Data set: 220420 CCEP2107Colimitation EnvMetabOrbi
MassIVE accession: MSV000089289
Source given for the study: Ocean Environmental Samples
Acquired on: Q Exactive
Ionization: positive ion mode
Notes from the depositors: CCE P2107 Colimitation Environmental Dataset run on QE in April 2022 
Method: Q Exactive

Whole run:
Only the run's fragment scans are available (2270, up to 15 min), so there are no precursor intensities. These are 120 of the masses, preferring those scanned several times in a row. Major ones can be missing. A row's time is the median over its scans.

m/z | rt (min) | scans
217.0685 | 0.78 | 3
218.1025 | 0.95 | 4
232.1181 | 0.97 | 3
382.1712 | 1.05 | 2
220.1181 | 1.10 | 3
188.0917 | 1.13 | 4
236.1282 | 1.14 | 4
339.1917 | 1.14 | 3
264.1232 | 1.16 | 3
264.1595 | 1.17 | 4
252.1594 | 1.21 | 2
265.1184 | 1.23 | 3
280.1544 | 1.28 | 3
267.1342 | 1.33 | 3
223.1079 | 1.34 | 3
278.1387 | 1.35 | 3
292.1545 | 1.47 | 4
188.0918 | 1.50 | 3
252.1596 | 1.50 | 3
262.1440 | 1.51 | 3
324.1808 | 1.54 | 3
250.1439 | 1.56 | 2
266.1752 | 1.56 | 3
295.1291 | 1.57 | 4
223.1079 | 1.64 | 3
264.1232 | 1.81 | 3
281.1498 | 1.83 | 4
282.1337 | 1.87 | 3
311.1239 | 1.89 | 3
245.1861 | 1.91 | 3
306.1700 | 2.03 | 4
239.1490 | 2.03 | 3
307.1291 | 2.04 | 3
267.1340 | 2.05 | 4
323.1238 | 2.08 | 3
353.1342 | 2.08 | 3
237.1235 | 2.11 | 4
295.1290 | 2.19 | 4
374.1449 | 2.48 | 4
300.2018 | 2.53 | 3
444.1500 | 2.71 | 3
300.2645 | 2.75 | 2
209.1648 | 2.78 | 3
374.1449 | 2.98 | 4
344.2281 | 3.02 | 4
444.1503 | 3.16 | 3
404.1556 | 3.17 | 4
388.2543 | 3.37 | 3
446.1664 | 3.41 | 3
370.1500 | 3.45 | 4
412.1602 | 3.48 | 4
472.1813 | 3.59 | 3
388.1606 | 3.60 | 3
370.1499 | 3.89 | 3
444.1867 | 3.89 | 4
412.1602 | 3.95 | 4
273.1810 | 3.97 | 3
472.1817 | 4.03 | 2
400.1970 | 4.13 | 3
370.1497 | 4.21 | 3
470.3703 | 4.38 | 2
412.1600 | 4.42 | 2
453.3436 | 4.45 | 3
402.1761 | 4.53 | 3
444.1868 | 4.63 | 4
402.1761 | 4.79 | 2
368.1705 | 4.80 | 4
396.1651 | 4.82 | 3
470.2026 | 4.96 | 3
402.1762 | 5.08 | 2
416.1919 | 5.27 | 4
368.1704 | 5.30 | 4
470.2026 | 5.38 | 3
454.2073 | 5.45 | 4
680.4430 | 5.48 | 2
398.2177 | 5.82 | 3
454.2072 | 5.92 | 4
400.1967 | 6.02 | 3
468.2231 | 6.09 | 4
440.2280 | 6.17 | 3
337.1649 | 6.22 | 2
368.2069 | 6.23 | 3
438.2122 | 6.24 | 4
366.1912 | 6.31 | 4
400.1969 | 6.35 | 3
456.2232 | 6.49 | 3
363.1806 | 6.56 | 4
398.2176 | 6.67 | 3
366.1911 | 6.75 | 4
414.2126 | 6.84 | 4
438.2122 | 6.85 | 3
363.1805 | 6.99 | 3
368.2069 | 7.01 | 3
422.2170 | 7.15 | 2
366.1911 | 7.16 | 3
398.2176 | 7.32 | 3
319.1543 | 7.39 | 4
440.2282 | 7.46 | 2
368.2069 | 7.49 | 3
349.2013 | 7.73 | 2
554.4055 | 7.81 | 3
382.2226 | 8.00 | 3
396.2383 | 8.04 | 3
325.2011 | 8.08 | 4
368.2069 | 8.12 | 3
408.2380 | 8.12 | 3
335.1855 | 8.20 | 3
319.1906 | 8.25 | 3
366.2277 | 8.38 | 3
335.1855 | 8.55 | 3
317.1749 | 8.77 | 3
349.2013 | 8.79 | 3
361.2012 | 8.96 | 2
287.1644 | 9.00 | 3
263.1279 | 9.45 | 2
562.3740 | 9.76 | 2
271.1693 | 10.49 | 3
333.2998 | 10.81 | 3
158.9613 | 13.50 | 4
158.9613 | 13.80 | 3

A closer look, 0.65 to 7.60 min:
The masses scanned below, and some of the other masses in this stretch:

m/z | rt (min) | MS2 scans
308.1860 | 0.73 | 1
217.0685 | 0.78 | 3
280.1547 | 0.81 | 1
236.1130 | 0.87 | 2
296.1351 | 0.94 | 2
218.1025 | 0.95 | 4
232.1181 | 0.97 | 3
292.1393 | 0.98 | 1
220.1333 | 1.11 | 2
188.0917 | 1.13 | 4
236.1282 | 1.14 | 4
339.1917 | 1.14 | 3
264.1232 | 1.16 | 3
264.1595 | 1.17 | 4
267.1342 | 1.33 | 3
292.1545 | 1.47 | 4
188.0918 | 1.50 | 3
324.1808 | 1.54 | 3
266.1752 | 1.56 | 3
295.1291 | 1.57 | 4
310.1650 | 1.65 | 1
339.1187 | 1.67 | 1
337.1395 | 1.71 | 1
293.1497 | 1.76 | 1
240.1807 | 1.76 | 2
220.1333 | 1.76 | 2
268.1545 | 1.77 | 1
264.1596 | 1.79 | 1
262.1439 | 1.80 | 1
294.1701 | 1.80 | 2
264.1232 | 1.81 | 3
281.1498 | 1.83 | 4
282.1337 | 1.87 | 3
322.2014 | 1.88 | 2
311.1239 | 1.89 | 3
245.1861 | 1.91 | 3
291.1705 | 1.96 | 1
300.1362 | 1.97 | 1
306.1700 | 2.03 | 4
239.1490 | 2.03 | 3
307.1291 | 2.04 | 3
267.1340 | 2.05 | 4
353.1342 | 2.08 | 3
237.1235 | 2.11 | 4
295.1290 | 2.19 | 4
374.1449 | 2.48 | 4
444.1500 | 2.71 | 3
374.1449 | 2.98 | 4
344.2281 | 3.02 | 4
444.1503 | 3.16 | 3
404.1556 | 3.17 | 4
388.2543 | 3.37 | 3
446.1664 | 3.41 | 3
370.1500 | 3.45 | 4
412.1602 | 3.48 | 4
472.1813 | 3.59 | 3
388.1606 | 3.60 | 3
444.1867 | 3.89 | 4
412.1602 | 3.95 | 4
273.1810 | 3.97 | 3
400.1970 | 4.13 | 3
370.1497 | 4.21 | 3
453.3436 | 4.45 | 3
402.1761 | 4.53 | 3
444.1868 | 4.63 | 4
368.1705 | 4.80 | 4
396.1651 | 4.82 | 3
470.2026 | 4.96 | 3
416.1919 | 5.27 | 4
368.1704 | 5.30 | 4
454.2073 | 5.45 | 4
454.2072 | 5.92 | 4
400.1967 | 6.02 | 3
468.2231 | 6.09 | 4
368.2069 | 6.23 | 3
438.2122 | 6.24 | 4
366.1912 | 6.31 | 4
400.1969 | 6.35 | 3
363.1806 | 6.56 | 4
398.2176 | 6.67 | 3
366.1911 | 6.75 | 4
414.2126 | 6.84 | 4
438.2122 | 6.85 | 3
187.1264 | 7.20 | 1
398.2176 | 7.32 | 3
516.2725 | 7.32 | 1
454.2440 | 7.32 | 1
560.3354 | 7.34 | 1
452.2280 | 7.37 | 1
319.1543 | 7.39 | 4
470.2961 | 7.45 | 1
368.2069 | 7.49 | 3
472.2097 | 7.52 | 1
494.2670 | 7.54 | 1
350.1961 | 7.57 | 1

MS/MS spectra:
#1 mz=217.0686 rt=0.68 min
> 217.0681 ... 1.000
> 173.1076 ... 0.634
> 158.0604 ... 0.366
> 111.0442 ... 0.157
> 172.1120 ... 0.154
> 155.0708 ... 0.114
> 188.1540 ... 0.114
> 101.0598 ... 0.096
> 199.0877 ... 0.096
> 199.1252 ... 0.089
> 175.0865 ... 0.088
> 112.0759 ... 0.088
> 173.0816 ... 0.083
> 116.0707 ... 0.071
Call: Tentative composition C7H14NaO6+. A better scan would help confirm this.

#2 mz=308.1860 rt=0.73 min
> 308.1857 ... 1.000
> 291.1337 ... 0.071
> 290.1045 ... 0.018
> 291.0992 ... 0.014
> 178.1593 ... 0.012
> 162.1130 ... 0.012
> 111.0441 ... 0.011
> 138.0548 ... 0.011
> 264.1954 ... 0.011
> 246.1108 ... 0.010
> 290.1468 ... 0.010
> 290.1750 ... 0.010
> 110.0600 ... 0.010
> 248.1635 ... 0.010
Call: Tentative composition C17H26NO4+.

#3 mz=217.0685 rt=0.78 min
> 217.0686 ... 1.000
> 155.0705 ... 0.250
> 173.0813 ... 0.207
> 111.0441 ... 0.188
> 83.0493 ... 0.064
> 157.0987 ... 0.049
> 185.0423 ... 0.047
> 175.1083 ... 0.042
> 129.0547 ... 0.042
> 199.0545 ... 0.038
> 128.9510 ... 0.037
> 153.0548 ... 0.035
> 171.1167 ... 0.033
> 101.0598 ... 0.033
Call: Likely formula C7H14O6 ([M+Na]+, ion C7H14NaO6+).

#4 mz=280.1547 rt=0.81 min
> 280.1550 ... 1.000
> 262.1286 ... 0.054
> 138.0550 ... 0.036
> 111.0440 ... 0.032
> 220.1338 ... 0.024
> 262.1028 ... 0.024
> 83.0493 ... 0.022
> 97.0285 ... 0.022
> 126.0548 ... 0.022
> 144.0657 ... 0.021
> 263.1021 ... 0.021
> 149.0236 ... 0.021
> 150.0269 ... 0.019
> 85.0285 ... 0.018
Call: Tentative composition C15H22NO4+.
Peaks:
  280.1550 = C15H22NO4+ (precursor)
  220.1338 = C13H18NO2+
  149.0236 = C8H5O3+
  144.0657 = C6H10NO3+
  138.0550 = C7H8NO2+
  126.0548 = C6H8NO2+
  111.0440 = C6H7O2+
  97.0285 = C5H5O2+
  85.0285 = C4H5O2+
  83.0493 = C5H7O+

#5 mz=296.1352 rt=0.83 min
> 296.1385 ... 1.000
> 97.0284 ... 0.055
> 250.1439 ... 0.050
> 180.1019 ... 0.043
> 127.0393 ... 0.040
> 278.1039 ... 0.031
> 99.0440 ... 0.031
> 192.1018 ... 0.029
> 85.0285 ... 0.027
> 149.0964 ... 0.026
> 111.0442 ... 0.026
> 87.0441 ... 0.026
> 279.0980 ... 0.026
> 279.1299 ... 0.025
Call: Small ions: 111.0442 C6H7O2+, 99.0440 C5H7O2+, 97.0284 C5H5O2+, 87.0441 C4H7O2+, 85.0285 C4H5O2+.

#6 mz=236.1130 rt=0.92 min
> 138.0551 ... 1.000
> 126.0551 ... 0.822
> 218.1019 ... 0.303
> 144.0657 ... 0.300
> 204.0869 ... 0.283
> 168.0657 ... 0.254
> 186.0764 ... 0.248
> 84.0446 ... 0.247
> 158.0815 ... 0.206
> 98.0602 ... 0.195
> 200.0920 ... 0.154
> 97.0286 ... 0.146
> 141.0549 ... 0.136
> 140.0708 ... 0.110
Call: Likely Methyl 2-acetamido-2-deoxy-glucopyranoside, COC1OC(CO)C(O)C(O)C1NC(C)=O or a close isomer (C9H17NO6, [M+H]+). Class: Organooxygen compounds.
Peaks:
  218.1019 = C9H16NO5+
  204.0869 = C8H14NO5+
  200.0920 = C9H14NO4+
  186.0764 = C8H12NO4+
  168.0657 = C8H10NO3+
  158.0815 = C7H12NO3+
  144.0657 = C6H10NO3+
  141.0549 = C7H9O3+
  140.0708 = C7H10NO2+
  138.0551 = C7H8NO2+
  126.0551 = C6H8NO2+
  98.0602 = C5H8NO+
  97.0286 = C5H5O2+
  84.0446 = C4H6NO+

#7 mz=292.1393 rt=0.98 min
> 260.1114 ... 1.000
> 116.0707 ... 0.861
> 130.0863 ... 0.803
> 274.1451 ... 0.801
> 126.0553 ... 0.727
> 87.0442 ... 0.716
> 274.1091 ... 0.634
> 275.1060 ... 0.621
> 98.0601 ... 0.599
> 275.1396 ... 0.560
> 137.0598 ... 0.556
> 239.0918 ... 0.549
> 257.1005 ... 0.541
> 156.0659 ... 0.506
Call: The ion is C12H22NO7+. A better scan would help confirm this.
Peaks:
  239.0918 = C12H15O5+
  156.0659 = C7H10NO3+
  137.0598 = C8H9O2+
  130.0863 = C6H12NO2+
  126.0553 = C6H8NO2+
  116.0707 = C5H10NO2+
  98.0601 = C5H8NO+
  87.0442 = C4H7O2+

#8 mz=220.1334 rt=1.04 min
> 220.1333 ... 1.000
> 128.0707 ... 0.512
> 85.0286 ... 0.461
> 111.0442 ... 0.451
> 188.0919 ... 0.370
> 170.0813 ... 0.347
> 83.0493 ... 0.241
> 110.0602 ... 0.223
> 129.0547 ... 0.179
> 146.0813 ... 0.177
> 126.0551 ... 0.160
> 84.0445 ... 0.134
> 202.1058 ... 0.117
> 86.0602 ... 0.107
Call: Likely formula C13H17NO2 ([M+H]+, ion C13H18NO2+).
Peaks:
  220.1333 = C13H18NO2+ (precursor)
  128.0707 = C6H10NO2+
  126.0551 = C6H8NO2+
  111.0442 = C6H7O2+
  110.0602 = C6H8NO+
  86.0602 = C4H8NO+
  85.0286 = C4H5O2+
  84.0445 = C4H6NO+
  83.0493 = C5H7O+

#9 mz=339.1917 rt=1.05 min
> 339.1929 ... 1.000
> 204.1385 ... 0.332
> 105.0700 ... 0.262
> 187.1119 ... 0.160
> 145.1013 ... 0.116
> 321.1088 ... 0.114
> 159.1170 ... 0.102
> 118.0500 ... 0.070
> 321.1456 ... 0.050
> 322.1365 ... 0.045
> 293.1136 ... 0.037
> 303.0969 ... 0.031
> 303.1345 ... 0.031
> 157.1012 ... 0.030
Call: Tentative formulas, best first: C17H27N2O5+ 0.90. If right, neutral C17H26N2O5, [M+H]+. Assuming C17H27N2O5+: fragment formulas: 204.1385 C13H18NO+, 187.1119 C13H15O+, 159.1170 C12H15+, 157.1012 C12H13+, 118.0500 C4H8NO3+, 105.0700 C8H9+.

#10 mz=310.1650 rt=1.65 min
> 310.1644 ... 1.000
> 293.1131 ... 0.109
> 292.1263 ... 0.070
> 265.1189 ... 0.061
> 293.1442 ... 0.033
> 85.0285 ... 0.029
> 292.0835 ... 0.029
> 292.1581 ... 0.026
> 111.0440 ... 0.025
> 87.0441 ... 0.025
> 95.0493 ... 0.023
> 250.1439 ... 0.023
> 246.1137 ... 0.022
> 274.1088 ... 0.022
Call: The ion is C16H24NO5+. This ion alone may not settle the call.
Peaks:
  310.1644 = C16H24NO5+ (precursor)
  250.1439 = C14H20NO3+
  111.0440 = C6H7O2+
  95.0493 = C6H7O+
  87.0441 = C4H7O2+
  85.0285 = C4H5O2+

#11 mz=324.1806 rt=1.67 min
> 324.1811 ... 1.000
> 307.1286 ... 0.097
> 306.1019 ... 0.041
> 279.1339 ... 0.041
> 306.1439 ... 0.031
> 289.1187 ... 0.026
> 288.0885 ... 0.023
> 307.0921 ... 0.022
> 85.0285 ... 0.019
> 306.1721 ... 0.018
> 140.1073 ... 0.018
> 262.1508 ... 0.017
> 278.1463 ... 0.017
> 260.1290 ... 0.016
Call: Tentative composition C17H26NO5+. A better scan would help confirm this.

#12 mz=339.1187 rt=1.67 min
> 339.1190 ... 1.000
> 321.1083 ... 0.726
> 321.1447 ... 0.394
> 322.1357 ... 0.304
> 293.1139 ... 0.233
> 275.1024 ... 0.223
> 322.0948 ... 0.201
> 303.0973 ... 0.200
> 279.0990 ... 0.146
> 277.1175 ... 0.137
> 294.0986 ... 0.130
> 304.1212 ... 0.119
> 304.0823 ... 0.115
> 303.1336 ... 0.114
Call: Likely formula C15H18N2O7 ([M+H]+, ion C15H19N2O7+).
Peaks:
  339.1190 = C15H19N2O7+ (precursor)
  321.1083 = C15H17N2O6+
  304.0823 = C15H14NO6+
  303.0973 = C15H15N2O5+
  293.1139 = C14H17N2O5+
  277.1175 = C14H17N2O4+
  275.1024 = C14H15N2O4+

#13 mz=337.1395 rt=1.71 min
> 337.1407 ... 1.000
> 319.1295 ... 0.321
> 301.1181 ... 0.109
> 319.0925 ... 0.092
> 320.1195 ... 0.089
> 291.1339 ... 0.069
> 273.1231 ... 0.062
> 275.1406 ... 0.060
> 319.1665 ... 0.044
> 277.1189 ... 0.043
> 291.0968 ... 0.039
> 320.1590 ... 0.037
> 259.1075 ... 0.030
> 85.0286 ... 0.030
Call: Likely formula C16H20N2O6 ([M+H]+, ion C16H21N2O6+).
Peaks:
  337.1407 = C16H21N2O6+ (precursor)
  319.1295 = C16H19N2O5+
  301.1181 = C16H17N2O4+
  291.1339 = C15H19N2O4+
  291.0968 = C14H15N2O5+
  277.1189 = C14H17N2O4+
  273.1231 = C15H17N2O3+
  259.1075 = C14H15N2O3+
  85.0286 = C4H5O2+

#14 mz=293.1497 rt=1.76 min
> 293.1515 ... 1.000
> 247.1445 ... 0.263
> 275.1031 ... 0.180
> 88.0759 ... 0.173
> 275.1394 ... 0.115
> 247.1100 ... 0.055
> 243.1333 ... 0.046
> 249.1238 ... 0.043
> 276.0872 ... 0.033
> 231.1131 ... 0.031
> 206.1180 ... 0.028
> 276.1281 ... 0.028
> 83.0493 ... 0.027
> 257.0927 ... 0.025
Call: Tentative composition C15H21N2O4+.
Peaks:
  293.1515 = C15H21N2O4+ (precursor)
  275.1394 = C15H19N2O3+
  249.1238 = C13H17N2O3+
  247.1445 = C14H19N2O2+
  243.1333 = C11H19N2O4+
  231.1131 = C13H15N2O2+
  206.1180 = C12H16NO2+
  88.0759 = C4H10NO+
  83.0493 = C5H7O+

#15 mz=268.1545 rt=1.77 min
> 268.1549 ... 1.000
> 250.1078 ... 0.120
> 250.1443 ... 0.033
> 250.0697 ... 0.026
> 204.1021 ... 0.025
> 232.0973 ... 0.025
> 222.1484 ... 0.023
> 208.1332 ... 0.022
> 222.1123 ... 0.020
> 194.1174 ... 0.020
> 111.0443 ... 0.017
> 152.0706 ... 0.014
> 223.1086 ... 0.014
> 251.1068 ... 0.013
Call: The ion is C14H22NO4+.

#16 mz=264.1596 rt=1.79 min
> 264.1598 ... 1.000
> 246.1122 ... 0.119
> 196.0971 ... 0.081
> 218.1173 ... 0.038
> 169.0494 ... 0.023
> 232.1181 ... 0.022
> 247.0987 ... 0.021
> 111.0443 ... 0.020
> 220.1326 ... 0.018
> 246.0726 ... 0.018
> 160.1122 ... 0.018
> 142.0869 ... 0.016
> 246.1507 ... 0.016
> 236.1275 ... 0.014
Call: The ion is C15H22NO3+.
Peaks:
  264.1598 = C15H22NO3+ (precursor)
  236.1275 = C13H18NO3+
  220.1326 = C13H18NO2+
  218.1173 = C13H16NO2+
  196.0971 = C10H14NO3+
  160.1122 = C11H14N+
  142.0869 = C7H12NO2+
  111.0443 = C6H7O2+

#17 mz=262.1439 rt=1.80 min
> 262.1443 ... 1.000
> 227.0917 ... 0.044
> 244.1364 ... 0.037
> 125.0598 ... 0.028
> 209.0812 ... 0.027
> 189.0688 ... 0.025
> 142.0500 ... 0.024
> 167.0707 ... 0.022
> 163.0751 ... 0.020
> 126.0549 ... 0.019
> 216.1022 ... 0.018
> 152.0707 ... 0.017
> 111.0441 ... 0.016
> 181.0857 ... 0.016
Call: Tentative composition C15H20NO3+.
Peaks:
  262.1443 = C15H20NO3+ (precursor)
  216.1022 = C13H14NO2+
  181.0857 = C10H13O3+
  167.0707 = C9H11O3+
  163.0751 = C10H11O2+
  152.0707 = C8H10NO2+
  142.0500 = C6H8NO3+
  126.0549 = C6H8NO2+
  125.0598 = C7H9O2+
  111.0441 = C6H7O2+

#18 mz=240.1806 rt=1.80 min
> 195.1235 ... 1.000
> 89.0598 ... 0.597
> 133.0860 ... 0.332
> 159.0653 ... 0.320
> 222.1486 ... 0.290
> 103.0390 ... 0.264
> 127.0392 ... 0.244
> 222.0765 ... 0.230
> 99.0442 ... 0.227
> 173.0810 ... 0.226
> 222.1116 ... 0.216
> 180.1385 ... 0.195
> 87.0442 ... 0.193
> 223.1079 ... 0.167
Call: Likely formula C10H22O5 ([M+NH4]+, ion C10H26NO5+). A better scan would help confirm this.
Peaks:
  195.1235 = C8H19O5+
  103.0390 = C4H7O3+
  99.0442 = C5H7O2+
  89.0598 = C4H9O2+
  87.0442 = C4H7O2+

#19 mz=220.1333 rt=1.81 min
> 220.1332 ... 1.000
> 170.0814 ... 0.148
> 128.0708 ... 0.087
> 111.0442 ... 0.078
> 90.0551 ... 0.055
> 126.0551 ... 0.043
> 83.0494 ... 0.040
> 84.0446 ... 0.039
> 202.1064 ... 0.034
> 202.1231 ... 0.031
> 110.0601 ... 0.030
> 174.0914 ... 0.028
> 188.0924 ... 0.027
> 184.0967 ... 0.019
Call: The ion is C13H18NO2+. Possibly formed in the source.
Peaks:
  220.1332 = C13H18NO2+ (precursor)
  202.1231 = C13H16NO+
  174.0914 = C11H12NO+
  128.0708 = C6H10NO2+
  126.0551 = C6H8NO2+
  111.0442 = C6H7O2+
  110.0601 = C6H8NO+
  90.0551 = C3H8NO2+
  84.0446 = C4H6NO+
  83.0494 = C5H7O+

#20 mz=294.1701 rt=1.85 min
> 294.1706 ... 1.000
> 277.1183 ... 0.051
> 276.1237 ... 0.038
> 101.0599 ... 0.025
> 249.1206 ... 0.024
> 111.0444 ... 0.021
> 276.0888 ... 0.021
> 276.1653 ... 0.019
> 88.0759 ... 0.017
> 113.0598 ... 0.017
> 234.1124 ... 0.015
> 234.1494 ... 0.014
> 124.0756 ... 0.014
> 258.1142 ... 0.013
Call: Tentative composition C16H24NO4+.
Peaks:
  294.1706 = C16H24NO4+ (precursor)
  234.1494 = C14H20NO2+
  234.1124 = C13H16NO3+
  124.0756 = C7H10NO+
  113.0598 = C6H9O2+
  111.0444 = C6H7O2+
  101.0599 = C5H9O2+
  88.0759 = C4H10NO+

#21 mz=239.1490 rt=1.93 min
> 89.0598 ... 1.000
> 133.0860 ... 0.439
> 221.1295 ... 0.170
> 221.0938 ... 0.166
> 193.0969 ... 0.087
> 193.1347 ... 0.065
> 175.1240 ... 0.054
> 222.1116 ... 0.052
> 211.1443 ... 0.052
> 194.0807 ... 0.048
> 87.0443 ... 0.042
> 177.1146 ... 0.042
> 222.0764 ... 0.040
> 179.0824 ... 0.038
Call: Small ions: 133.0860 C6H13O3+, 89.0598 C4H9O2+. Tentative formulas, best first: C10H23O6+ 0.21.

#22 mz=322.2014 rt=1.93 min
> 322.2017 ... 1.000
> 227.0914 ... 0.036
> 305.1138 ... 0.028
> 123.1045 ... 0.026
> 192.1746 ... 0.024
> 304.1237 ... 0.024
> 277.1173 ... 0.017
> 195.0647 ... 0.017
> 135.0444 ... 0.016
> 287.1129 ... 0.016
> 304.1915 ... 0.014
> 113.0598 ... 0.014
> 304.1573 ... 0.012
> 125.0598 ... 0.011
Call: Tentative composition C18H28NO4+.
Peaks:
  322.2017 = C18H28NO4+ (precursor)
  304.1915 = C18H26NO3+
  195.0647 = C10H11O4+
  192.1746 = C13H22N+
  135.0444 = C8H7O2+
  125.0598 = C7H9O2+
  113.0598 = C6H9O2+

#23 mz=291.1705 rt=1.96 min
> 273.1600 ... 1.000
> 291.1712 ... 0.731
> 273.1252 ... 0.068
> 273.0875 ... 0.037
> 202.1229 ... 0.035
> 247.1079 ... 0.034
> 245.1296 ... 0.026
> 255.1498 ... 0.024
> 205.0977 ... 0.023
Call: [M+H]+ of C16H22N2O3; a weak lead is Procaterol, CCC(NC(C)C)C(O)c1ccc(O)c2nc(O)ccc12 or something close to it.
Peaks:
  291.1712 = C16H23N2O3+ (precursor)
  273.1600 = C16H21N2O2+
Ranked candidates for C16H22N2O3 [M+H]+:
  Procaterol, CCC(NC(C)C)C(O)c1ccc(O)c2nc(O)ccc12: 39%
  CC1CC23NC4CCN2C(=O)CCC32C(CC(=O)C42)C1O (in silico): 3%
  not listed: 58%

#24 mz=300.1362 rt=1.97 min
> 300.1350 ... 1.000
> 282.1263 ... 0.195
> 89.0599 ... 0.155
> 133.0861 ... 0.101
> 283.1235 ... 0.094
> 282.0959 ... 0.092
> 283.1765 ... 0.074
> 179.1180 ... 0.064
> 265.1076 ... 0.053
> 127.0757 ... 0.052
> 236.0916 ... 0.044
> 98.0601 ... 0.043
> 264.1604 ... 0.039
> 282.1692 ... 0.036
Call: Tentative composition C15H23ClNO3+.
Peaks:
  300.1350 = C15H23ClNO3+ (precursor)
  282.1263 = C15H21ClNO2+
  264.1604 = C15H22NO3+
  127.0757 = C7H11O2+
  98.0601 = C5H8NO+

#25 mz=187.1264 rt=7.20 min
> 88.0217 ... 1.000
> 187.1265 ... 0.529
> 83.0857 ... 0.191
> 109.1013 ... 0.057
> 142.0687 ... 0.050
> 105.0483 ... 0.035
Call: Likely 3-cyclohexyl-1,1-dimethylthiourea, CN(C)C(=S)NC1CCCCC1 (C9H18N2S, [M+H]+).
Peaks:
  187.1265 = C9H19N2S+ (precursor)
  142.0687 = C7H12NS+
  109.1013 = C8H13+
  88.0217 = C3H6NS+
  83.0857 = C6H11+ (*C1CCCCC1)
Ranked candidates for C9H18N2S [M+H]+:
  3-cyclohexyl-1,1-dimethylthiourea, CN(C)C(=S)NC1CCCCC1: 75%
  not listed: 25%

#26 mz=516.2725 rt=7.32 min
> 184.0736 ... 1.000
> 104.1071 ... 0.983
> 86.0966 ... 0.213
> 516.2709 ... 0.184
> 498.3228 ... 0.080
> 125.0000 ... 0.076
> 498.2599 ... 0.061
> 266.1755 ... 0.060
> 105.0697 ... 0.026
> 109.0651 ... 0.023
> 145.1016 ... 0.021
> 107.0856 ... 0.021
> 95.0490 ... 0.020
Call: Tentatively the lipid LPC 17:5;O (C25H42NO8P, [M+H]+).
Peaks:
  516.2709 = C25H43NO8P+ (precursor)
  266.1755 = C15H24NO3+
  184.0736 = C5H15NO4P+
  125.0000 = C2H6O4P+
  104.1071 = C5H14NO+
  86.0966 = C5H12N+

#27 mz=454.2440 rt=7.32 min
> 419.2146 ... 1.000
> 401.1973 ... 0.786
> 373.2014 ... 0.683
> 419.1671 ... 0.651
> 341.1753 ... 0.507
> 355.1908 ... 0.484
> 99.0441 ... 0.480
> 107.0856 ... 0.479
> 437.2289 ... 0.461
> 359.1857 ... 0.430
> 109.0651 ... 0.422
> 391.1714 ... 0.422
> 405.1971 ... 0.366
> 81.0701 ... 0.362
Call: The ion is C23H36NO8+.
Peaks:
  401.1973 = C23H29O6+
  373.2014 = C22H29O5+
  359.1857 = C21H27O5+
  355.1908 = C22H27O4+
  341.1753 = C21H25O4+
  109.0651 = C7H9O+
  107.0856 = C8H11+
  99.0441 = C5H7O2+
  81.0701 = C6H9+

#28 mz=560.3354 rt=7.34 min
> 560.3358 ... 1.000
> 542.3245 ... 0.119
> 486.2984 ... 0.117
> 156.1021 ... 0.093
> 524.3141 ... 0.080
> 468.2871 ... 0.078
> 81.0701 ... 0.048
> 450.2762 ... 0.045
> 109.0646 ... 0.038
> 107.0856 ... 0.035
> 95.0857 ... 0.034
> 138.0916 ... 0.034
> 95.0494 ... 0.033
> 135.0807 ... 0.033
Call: Precursor loses H2O to 542.3245, 2 H2O to 524.3141. Tentative formulas, best first: C28H51NO8P+ 0.83. If right, neutral C28H50NO8P, [M+H]+. Assuming C28H51NO8P+: peaks explained: 542.3245 C28H49NO7P+, 524.3141 C28H47NO6P+, 486.2984 C25H45NO6P+, 468.2871 C25H43NO5P+, 450.2762 C25H41NO4P+, 156.1021 C8H14NO2+, 138.0916 C8H12NO+, 135.0807 C9H11O+, 109.0646 C7H9O+, 107.0856 C8H11+, 95.0857 C7H11+, 95.0494 C6H7O+, 81.0701 C6H9+.

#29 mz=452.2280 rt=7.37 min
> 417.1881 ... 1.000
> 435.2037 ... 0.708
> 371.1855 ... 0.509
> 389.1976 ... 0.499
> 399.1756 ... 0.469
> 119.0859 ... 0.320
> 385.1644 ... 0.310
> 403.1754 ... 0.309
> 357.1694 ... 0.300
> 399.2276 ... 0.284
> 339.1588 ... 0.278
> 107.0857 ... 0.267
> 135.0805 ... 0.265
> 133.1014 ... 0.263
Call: Likely formula C23H30O8 ([M+NH4]+, ion C23H34NO8+).
Peaks:
  403.1754 = C22H27O7+
  385.1644 = C22H25O6+
  371.1855 = C22H27O5+
  357.1694 = C21H25O5+
  339.1588 = C21H23O4+
  135.0805 = C9H11O+
  133.1014 = C10H13+
  119.0859 = C9H11+
  107.0857 = C8H11+

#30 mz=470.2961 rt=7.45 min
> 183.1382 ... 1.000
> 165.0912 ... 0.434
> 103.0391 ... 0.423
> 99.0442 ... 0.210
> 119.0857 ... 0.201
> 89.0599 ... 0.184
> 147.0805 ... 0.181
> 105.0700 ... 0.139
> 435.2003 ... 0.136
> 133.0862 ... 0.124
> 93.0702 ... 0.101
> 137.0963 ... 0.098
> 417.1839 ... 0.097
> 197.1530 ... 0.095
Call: Likely formula C21H40O10 ([M+NH4]+, ion C21H44NO10+). A better scan would help confirm this.
Peaks:
  197.1530 = C12H21O2+
  183.1382 = C11H19O2+
  165.0912 = C10H13O2+
  147.0805 = C10H11O+
  137.0963 = C9H13O+
  133.0862 = C6H13O3+
  119.0857 = C9H11+
  105.0700 = C8H9+
  103.0391 = C4H7O3+
  99.0442 = C5H7O2+
  93.0702 = C7H9+
  89.0599 = C4H9O2+

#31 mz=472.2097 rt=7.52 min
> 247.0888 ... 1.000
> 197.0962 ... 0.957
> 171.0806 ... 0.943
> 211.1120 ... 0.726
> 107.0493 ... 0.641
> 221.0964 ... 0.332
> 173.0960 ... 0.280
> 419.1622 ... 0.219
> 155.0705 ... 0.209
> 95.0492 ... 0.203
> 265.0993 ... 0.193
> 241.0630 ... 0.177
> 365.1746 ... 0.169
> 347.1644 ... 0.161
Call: Tentative composition C23H35ClNO7+.
Peaks:
  419.1622 = C23H28ClO5+
  365.1746 = C20H28ClNO3+•
  347.1644 = C20H26ClNO2+•
  265.0993 = C15H18ClO2+
  247.0888 = C15H16ClO+
  241.0630 = C12H14ClO3+
  221.0964 = C16H13O+
  211.1120 = C15H15O+
  197.0962 = C14H13O+
  173.0960 = C12H13O+
  171.0806 = C12H11O+
  155.0705 = C8H11O3+
  107.0493 = C7H7O+
  95.0492 = C6H7O+

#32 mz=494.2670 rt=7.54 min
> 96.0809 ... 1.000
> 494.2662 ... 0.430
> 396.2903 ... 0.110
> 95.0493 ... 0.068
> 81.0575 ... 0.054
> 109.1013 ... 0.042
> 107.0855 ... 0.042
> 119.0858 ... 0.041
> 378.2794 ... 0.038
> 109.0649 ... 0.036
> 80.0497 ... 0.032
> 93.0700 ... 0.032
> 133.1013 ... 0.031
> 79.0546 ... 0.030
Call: Precursor loses H3PO4 to 396.2903. Tentative formulas, best first: C26H41NO6P+ 0.88. If right, neutral C26H40NO6P, [M+H]+. Assuming C26H41NO6P+: assigned ions: 396.2903 C26H38NO2+, 119.0858 C9H11+, 109.1013 C8H13+, 107.0855 C8H11+, 96.0809 C6H10N+, 95.0493 C6H7O+.

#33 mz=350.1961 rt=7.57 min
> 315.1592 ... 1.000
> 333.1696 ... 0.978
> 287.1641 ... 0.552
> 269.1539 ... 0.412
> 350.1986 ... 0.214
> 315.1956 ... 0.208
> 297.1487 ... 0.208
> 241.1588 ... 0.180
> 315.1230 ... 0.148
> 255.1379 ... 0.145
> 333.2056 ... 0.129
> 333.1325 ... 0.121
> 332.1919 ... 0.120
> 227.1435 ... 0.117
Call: Likely formula C19H24O5 ([M+NH4]+, ion C19H28NO5+).
Peaks:
  350.1986 = C19H28NO5+ (precursor)
  333.1696 = C19H25O5+
  315.1592 = C19H23O4+
  297.1487 = C19H21O3+
  287.1641 = C18H23O3+
  269.1539 = C18H21O2+
  255.1379 = C17H19O2+
  241.1588 = C17H21O+
  227.1435 = C16H19O+

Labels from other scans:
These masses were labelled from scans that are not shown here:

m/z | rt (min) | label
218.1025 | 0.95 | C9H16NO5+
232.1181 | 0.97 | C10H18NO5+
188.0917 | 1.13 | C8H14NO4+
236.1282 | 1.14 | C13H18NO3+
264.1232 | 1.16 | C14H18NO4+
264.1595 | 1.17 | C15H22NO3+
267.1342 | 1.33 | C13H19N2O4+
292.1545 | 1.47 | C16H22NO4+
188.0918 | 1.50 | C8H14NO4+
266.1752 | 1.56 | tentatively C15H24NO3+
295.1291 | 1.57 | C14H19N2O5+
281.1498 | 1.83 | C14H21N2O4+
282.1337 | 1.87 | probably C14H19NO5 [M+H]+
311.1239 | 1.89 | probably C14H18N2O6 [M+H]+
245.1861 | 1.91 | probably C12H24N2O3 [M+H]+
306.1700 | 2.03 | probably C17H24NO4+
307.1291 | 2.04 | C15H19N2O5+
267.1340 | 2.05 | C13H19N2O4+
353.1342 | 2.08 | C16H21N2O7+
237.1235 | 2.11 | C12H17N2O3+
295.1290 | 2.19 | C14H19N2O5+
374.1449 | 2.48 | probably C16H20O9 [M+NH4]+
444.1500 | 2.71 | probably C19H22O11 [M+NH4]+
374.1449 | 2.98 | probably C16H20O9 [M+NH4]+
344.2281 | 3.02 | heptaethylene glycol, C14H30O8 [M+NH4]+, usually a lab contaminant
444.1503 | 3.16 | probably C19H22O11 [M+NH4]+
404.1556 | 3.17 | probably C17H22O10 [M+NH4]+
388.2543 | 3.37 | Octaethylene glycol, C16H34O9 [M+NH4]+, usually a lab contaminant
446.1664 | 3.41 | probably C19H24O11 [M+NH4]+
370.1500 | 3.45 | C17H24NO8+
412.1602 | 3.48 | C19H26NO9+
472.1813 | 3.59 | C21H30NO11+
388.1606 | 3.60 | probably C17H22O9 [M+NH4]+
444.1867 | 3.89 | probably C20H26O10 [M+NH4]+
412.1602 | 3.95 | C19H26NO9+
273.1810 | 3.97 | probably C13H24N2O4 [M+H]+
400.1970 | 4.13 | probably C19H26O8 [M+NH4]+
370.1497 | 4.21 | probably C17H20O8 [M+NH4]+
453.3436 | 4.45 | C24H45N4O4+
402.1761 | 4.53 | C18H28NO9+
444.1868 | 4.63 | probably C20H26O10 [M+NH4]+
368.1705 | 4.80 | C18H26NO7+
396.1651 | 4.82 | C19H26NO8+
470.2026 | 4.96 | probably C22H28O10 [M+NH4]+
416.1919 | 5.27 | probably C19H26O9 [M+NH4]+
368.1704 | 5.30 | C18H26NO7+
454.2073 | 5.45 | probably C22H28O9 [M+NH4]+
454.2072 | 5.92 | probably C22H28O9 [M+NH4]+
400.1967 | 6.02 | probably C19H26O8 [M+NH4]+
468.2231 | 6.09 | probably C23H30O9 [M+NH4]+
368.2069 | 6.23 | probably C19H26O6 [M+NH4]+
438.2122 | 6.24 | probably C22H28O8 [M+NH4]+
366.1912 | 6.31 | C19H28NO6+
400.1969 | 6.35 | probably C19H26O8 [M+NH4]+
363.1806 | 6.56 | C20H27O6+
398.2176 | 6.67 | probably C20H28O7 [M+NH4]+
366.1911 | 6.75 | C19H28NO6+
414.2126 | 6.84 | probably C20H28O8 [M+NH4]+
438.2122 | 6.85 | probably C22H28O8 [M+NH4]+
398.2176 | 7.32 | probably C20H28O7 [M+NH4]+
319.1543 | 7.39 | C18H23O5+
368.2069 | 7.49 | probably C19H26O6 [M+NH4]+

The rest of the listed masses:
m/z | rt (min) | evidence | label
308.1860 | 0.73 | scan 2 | tentatively C17H26NO4+
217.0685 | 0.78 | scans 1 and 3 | probably C7H14O6 [M+Na]+
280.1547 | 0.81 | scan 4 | tentatively C15H22NO4+
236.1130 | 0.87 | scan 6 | likely Methyl 2-acetamido-2-deoxy-glucopyranoside or an isomer, C9H17NO6 [M+H]+
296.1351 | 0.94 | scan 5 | unknown
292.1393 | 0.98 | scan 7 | probably C12H22NO7+
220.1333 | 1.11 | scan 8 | probably C13H17NO2 [M+H]+
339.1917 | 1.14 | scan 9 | unknown
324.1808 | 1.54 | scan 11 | tentatively C17H26NO5+
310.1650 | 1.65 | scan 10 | probably C16H24NO5+
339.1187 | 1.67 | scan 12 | probably C15H18N2O7 [M+H]+
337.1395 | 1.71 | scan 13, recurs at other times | probably C16H20N2O6 [M+H]+ (perhaps background, or a peak's tail)
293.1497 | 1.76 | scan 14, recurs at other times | tentatively C15H21N2O4+ (perhaps background, or a peak's tail)
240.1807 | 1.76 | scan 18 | probably C10H22O5 [M+NH4]+
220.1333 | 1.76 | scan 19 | C13H18NO2+
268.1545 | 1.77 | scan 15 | probably C14H22NO4+
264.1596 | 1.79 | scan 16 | C15H22NO3+
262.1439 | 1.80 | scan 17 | tentatively C15H20NO3+
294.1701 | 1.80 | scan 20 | tentatively C16H24NO4+
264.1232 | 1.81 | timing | probably [M+H-H2O]+ of the molecule that gives 282.1337 (C14H19NO5)
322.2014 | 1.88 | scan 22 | tentatively C18H28NO4+
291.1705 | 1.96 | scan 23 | tentatively Procaterol or an isomer, C16H22N2O3 [M+H]+
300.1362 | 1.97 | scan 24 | tentatively C15H23ClNO3+
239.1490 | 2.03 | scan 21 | unknown
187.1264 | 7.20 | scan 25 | likely 3-cyclohexyl-1,1-dimethylthiourea, C9H18N2S [M+H]+
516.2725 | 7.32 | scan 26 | tentatively LPC 17:5;O, C25H42NO8P [M+H]+
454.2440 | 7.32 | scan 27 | C23H36NO8+
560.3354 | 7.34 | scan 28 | unknown
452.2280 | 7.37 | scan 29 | probably C23H30O8 [M+NH4]+
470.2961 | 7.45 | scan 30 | probably C21H40O10 [M+NH4]+
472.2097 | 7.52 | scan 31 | tentatively C23H35ClNO7+
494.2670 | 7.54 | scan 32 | unknown
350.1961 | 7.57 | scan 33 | probably C19H24O5 [M+NH4]+

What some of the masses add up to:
- At 1.87 min, 2 masses probably come from one molecule, C14H19NO5: 282.1337 [M+H]+ and 264.1232 [M+H-H2O]+.